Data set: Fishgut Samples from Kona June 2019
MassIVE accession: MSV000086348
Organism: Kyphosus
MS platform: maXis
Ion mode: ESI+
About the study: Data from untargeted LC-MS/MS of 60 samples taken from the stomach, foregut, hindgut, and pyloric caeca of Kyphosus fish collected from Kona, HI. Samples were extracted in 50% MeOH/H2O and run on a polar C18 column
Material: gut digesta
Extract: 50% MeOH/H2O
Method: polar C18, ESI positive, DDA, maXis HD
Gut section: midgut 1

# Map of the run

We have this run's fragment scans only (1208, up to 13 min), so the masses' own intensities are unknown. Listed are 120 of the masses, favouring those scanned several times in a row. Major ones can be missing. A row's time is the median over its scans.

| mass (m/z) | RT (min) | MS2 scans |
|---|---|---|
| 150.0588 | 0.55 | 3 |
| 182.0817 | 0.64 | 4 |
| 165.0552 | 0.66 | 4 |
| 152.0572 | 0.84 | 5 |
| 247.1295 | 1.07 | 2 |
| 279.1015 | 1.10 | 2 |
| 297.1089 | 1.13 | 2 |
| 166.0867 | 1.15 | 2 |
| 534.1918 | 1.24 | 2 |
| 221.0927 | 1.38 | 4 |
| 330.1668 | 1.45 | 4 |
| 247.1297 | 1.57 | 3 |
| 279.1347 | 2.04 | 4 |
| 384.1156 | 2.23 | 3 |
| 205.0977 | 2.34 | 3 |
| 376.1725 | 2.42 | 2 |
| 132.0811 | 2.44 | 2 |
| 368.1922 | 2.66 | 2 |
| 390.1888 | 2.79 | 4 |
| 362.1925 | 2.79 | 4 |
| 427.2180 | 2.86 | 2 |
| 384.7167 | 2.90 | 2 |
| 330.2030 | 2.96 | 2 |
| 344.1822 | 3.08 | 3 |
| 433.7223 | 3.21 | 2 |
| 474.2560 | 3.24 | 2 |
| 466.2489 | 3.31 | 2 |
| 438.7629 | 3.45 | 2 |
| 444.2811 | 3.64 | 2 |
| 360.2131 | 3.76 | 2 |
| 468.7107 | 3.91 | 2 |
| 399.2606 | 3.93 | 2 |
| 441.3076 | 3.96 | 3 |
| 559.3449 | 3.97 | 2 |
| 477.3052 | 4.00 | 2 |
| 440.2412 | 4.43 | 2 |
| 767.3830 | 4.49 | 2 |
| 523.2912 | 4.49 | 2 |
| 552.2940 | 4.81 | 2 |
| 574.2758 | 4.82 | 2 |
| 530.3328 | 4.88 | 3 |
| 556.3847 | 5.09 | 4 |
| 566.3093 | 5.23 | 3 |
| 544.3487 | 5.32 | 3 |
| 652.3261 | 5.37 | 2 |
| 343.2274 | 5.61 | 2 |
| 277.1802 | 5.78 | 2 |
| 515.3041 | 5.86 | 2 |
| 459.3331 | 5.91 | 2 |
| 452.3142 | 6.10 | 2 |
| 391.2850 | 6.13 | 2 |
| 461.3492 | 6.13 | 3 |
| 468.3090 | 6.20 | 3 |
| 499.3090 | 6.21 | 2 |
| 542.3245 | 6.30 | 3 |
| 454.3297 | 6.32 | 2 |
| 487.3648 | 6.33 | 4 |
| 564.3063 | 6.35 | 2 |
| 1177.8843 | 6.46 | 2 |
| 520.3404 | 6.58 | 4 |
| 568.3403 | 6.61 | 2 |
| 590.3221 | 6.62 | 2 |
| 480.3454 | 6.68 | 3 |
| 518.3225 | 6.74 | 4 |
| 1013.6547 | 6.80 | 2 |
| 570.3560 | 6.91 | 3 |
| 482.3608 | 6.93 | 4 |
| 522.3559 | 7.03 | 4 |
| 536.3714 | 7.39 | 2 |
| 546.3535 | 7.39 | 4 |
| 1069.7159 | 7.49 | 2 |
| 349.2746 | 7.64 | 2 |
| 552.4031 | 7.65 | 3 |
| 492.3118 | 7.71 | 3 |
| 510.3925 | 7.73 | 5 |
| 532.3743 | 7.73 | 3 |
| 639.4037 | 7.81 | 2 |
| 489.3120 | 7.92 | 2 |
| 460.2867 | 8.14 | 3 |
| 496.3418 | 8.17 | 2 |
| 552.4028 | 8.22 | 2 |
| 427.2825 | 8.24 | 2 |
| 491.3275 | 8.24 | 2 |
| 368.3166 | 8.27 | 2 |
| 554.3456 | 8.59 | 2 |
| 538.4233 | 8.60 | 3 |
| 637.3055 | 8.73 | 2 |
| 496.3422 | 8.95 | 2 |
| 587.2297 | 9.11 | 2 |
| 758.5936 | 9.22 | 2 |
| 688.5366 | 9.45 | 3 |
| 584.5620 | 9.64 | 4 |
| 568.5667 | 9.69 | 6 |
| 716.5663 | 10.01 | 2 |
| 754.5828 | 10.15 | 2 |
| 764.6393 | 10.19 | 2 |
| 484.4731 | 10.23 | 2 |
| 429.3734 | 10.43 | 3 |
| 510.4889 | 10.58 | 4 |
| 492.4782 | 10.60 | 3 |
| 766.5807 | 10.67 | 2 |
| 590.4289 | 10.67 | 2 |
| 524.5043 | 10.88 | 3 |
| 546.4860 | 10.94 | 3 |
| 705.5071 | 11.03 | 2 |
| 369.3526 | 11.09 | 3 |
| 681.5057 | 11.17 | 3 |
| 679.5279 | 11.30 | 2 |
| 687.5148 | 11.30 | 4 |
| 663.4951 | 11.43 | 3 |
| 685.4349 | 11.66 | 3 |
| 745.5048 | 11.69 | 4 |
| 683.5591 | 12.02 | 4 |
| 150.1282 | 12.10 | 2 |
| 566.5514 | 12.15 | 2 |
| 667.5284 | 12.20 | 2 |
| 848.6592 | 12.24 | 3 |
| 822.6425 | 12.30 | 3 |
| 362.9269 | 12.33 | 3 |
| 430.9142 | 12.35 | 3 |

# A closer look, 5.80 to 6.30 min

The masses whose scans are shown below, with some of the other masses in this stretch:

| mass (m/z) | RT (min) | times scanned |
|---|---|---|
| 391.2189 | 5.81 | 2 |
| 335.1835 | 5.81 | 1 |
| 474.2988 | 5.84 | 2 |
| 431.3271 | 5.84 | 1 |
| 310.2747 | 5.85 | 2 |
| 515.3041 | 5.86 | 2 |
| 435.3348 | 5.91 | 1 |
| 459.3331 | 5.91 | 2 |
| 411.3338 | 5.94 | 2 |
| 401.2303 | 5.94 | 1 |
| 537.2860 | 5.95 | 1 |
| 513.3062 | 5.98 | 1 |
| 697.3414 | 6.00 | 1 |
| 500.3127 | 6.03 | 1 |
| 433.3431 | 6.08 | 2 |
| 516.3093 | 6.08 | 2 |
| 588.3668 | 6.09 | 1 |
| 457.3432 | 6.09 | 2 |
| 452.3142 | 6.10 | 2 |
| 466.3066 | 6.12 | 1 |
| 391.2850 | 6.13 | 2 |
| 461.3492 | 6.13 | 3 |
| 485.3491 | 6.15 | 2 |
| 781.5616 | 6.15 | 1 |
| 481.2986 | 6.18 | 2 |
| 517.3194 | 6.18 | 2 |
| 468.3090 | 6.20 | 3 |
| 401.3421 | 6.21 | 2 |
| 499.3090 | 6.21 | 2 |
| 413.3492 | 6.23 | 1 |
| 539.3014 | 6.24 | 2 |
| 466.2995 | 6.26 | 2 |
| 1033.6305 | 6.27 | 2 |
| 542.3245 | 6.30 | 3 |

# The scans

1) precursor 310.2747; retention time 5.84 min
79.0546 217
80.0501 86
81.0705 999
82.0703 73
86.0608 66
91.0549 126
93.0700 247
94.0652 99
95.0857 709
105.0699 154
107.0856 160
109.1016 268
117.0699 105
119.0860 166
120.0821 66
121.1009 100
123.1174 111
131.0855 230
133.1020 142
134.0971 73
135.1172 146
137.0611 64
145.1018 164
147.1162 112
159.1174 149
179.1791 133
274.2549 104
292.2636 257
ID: Assigned product ions: 109.1016 C8H13+, 95.0857 C7H11+, 81.0705 C6H9+. Ion formula C19H36NO2+; adduct and structure open. Confidence 1.00.

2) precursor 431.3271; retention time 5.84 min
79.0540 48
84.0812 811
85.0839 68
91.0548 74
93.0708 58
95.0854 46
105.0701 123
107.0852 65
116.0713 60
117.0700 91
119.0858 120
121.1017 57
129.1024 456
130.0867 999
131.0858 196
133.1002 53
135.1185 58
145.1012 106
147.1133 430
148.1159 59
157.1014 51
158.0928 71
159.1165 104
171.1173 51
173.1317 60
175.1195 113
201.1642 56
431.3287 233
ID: Peaks explained: 147.1133 C6H15N2O2+, 130.0867 C6H12NO2+, 129.1024 C6H13N2O+, 84.0812 C5H10N+. FA 20:5 amide of lysine, C26H42N2O3, [M+H]+ (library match). Double-bond position and branching are not determined.

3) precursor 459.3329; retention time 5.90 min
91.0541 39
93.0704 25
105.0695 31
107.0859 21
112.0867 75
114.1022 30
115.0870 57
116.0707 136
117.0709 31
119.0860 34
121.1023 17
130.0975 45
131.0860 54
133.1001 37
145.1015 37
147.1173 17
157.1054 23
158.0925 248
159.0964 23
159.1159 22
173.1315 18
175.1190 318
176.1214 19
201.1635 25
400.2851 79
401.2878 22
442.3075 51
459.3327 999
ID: Fragment formulas: 175.1190 C6H15N4O2+, 158.0925 C6H12N3O2+, 116.0707 C5H10NO2+. C26H43N4O3+; most likely C26H42N4O3 as [M+H]+. No structure assigned. Confidence 0.99.

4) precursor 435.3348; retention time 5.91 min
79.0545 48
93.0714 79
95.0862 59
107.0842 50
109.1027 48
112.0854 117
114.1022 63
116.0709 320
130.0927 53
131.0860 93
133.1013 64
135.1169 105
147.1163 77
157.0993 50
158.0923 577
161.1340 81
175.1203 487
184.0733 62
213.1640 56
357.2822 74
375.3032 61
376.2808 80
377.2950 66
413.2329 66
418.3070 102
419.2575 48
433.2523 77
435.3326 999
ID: Fragments: 158.0923 C6H12N3O2+, 135.1169 C10H15+, 116.0709 C5H10NO2+. C24H43N4O3+; most likely C24H42N4O3 as [M+H]+. No structure assigned. Confidence 0.93.

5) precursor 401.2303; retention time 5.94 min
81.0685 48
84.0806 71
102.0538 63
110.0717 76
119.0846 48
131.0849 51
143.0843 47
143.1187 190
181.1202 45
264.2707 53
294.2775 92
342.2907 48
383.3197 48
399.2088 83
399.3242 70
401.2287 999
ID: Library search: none. Formula: undetermined. Low-mass fragments fit 143.1187 C7H15N2O+, 110.0717 C5H8N3+, 84.0806 C5H10N+.

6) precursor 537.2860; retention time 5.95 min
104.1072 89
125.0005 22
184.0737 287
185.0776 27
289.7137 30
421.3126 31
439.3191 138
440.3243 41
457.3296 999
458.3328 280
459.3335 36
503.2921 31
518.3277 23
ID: Assigned product ions: 457.3296 C27H46NaO4+, 439.3191 C27H44NaO3+. C27H46NaO7S+; most likely C27H46O7S as [M+Na]+. No structure assigned. Confidence 0.97.

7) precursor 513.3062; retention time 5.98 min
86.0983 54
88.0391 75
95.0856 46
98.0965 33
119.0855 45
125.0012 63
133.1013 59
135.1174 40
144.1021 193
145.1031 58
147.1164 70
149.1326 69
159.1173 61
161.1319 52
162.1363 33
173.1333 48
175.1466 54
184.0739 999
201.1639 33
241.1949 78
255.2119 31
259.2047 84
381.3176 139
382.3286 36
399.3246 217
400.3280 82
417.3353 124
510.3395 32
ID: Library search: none. Formula: undetermined. Low-mass fragments fit 159.1173 C12H15+, 149.1326 C11H17+, 144.1021 C7H14NO2+, 133.1013 C10H13+, 88.0391 C3H6NO2+.

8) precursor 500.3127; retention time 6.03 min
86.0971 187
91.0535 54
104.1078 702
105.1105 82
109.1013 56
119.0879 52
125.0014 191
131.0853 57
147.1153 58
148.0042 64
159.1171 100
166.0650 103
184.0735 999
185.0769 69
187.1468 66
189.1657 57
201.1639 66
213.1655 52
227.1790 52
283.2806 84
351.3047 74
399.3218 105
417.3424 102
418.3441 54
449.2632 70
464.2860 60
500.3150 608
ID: Best ion formula, uncertain: C26H47NO6P+. Another ion of the same compound would help confirm this. Confidence 0.58.

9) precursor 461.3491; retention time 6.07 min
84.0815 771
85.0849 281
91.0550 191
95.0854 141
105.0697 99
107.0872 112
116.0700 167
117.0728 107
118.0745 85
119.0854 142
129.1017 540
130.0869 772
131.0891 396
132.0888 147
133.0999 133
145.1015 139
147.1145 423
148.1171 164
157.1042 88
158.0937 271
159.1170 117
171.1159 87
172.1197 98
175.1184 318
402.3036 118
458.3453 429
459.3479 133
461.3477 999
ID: Tentatively the lipid FA 20:4 amide of arginine (C26H44N4O3, [M+H]+). A better scan would help confirm this. Confidence 0.52.

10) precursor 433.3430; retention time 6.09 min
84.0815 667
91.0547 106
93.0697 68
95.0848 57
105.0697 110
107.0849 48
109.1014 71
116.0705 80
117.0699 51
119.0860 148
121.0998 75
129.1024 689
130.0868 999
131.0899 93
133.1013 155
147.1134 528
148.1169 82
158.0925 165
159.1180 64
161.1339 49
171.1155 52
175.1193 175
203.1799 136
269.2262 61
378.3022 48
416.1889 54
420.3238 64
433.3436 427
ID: Peaks explained: 130.0868 C6H12NO2+, 129.1024 C6H13N2O+. [M+H]+ of FA 20:4 amide of lysine, C26H44N2O3. Confidence 0.93.

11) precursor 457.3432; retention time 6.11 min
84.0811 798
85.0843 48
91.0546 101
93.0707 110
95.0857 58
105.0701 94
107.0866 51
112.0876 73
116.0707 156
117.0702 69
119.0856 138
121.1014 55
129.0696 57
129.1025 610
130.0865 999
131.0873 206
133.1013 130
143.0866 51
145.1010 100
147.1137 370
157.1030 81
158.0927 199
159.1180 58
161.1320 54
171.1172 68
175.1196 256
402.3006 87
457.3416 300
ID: Fragment formulas: 130.0865 C6H12NO2+, 129.1025 C6H13N2O+, 84.0811 C5H10N+. C28H44N2O3, [M+H]+: FA 22:6 amide of lysine or an isomer (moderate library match). The chain is known only by its carbons and double bonds.

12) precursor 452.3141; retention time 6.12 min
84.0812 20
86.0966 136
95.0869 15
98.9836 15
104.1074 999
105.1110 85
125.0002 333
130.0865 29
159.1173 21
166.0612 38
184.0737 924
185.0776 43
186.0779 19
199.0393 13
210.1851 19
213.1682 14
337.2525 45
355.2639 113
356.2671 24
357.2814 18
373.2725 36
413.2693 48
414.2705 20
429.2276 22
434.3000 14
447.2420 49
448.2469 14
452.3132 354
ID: Peaks explained: 184.0737 C5H15NO4P+, 125.0002 C2H6O4P+, 104.1074 C5H14NO+, 86.0966 C5H12N+. Tentatively the lipid LPC O-14:1 (C22H46NO6P, [M+H]+). Confidence 0.56.

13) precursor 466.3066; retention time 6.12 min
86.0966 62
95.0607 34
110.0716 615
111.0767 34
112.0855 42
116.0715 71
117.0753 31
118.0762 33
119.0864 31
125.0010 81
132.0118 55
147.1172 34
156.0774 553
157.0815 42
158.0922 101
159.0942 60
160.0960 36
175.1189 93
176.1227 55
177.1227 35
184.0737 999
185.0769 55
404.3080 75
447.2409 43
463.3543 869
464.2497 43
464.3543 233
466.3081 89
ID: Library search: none. Formula: undetermined. Low-mass fragments fit 158.0922 C6H12N3O2+, 156.0774 C6H10N3O2+, 116.0715 C5H10NO2+, 110.0716 C5H8N3+, 86.0966 C5H12N+.

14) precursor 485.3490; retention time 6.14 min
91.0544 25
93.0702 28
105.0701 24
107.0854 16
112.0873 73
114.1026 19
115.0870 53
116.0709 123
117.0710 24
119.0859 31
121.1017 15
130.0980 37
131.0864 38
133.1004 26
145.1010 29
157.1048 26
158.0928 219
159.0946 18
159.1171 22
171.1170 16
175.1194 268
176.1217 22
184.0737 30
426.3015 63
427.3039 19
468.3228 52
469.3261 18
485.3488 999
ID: Assigned ions: 175.1194 C6H15N4O2+, 158.0928 C6H12N3O2+, 116.0709 C5H10NO2+, 112.0873 C5H10N3+. [M+H]+ of FA 22:6 amide of arginine, C28H44N4O3; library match, given at the level the spectrum supports. The chain is known only by its carbons and double bonds.

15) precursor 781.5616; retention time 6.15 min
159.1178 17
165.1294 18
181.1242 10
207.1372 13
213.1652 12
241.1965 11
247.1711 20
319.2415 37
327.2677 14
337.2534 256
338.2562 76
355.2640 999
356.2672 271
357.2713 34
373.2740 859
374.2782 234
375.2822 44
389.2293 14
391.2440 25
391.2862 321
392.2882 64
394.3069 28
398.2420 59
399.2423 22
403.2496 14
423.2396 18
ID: Peaks explained: 373.2740 C24H37O3+, 355.2640 C24H35O2+. Ion formula C48H77O8+; adduct and structure open. Confidence 1.00.

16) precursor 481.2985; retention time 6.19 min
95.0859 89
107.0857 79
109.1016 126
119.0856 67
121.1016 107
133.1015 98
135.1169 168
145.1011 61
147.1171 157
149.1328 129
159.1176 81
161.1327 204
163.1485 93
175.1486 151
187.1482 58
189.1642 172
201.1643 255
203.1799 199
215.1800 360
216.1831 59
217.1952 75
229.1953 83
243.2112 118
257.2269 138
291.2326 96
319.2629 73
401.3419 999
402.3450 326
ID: Assigned product ions: 401.3419 C27H45O2+, 215.1800 C16H23+, 201.1643 C15H21+. C27H45O5S+; most likely C27H48O7S as [M+H-2H2O]+. No structure assigned. Confidence 0.82.

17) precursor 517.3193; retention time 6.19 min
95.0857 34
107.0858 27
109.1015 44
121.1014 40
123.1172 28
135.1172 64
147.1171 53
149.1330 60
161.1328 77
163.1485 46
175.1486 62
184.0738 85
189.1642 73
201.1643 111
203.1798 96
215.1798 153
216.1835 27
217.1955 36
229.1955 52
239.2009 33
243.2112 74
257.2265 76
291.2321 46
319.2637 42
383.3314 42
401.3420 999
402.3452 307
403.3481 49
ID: Appears at about the same time as scan 16, and together they fit one molecule, C27H48O7S, as [M+H-2H2O]+ there and [M+H]+ here. The ion is then C27H49O7S+.

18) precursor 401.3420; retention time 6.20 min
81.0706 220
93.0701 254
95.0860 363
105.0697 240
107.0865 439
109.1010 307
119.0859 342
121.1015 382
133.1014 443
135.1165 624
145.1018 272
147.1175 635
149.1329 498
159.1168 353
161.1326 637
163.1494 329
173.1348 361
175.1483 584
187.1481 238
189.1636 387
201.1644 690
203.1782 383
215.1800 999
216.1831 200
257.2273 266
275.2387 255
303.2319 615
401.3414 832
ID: Assigned product ions: 215.1800 C16H23+, 201.1644 C15H21+, 161.1326 C12H17+, 147.1175 C11H15+. Ion formula C27H45O2+; adduct and structure open. Confidence 0.99. Class: Steroids and steroid derivatives.

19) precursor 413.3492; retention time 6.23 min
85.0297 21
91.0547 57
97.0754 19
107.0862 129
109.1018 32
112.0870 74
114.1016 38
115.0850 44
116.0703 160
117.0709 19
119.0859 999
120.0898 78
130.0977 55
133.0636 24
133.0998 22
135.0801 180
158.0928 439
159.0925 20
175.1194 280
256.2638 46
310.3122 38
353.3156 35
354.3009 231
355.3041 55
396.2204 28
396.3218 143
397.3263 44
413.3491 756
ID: Fragments: 158.0928 C6H12N3O2+, 119.0859 C9H11+. [M+H]+ of C22H44N4O3; probably C16:0 N-Acyl Arginine, CCCCCCCCCCCCCCCC(=O)NC(CCCN=C(N)N)C(=O)O or a near isomer. Confidence 0.75. Class: Carboxylic acids and derivatives.
Structure candidates for C22H44N4O3 [M+H]+, most likely first: C16:0 N-Acyl Arginine, CCCCCCCCCCCCCCCC(=O)NC(CCCN=C(N)N)C(=O)O: 18%; none of these: 82%

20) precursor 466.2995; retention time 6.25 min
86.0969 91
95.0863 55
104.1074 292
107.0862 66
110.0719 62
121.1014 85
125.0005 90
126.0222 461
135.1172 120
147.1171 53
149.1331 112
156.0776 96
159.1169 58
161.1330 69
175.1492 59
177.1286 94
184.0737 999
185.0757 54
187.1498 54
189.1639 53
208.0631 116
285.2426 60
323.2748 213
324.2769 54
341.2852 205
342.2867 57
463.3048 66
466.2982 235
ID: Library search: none. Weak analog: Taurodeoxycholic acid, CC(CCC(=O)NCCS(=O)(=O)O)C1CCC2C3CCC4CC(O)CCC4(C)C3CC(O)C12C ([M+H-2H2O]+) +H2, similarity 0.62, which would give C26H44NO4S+. Formula: undetermined. Low-mass fragments fit 149.1331 C11H17+, 135.1172 C10H15+, 121.1014 C9H13+, 104.1074 C5H14NO+, 86.0969 C5H12N+.

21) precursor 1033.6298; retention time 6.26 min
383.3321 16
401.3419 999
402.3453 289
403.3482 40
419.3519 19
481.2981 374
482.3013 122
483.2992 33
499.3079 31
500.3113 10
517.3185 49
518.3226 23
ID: Best ion formula, uncertain: C54H97O14S2+. Confidence 0.74.

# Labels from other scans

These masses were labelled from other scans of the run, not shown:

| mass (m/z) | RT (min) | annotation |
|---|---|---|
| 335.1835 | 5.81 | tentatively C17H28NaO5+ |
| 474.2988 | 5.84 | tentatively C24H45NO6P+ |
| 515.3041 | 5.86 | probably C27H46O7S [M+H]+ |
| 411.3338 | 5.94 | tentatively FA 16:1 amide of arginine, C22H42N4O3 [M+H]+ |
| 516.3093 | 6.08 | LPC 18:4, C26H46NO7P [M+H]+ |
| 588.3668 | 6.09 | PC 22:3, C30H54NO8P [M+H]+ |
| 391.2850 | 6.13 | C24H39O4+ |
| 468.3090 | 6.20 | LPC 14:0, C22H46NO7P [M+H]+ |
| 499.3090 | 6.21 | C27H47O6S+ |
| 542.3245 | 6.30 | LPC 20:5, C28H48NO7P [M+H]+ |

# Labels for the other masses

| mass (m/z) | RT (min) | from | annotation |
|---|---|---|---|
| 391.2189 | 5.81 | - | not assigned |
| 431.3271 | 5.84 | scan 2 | putatively FA 20:5 amide of lysine, C26H42N2O3 [M+H]+ |
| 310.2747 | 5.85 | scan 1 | C19H36NO2+ |
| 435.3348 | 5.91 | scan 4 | probably C24H42N4O3 [M+H]+ |
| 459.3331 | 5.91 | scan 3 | probably C26H42N4O3 [M+H]+ |
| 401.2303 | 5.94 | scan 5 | not assigned |
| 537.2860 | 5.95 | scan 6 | probably C27H46O7S [M+Na]+ |
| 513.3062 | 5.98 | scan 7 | not assigned |
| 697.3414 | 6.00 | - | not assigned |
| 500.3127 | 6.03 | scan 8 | tentatively C26H47NO6P+ |
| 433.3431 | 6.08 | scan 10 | FA 20:4 amide of lysine, C26H44N2O3 [M+H]+ |
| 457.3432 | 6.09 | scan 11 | tentatively FA 22:6 amide of lysine or an isomer, C28H44N2O3 [M+H]+ |
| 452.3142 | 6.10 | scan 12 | tentatively LPC O-14:1, C22H46NO6P [M+H]+ |
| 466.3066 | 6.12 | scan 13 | not assigned |
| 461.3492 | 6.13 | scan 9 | tentatively FA 20:4 amide of arginine, C26H44N4O3 [M+H]+ |
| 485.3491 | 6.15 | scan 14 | putatively FA 22:6 amide of arginine, C28H44N4O3 [M+H]+ |
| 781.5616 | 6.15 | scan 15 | C48H77O8+ |
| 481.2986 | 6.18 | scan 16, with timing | probably [M+H-2H2O]+ of the molecule that gives 517.3194 (C27H48O7S) |
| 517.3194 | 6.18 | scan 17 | probably C27H48O7S [M+H]+ |
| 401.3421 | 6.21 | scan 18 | C27H45O2+ |
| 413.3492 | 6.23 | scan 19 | likely C16:0 N-Acyl Arginine or an isomer, C22H44N4O3 [M+H]+ |
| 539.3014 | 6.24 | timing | probably [M+Na]+ of the molecule that gives 517.3194 (C27H48O7S) |
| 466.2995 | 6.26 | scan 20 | not assigned |
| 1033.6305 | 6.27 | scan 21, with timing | probably [2M+H]+ of the molecule that gives 517.3194 (C27H48O7S) |

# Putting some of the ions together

- At 6.18 min, 4 masses probably come from one molecule, C27H48O7S: 517.3194 [M+H]+, 539.3014 [M+Na]+, 481.2986 [M+H-2H2O]+ and 1033.6305 [2M+H]+.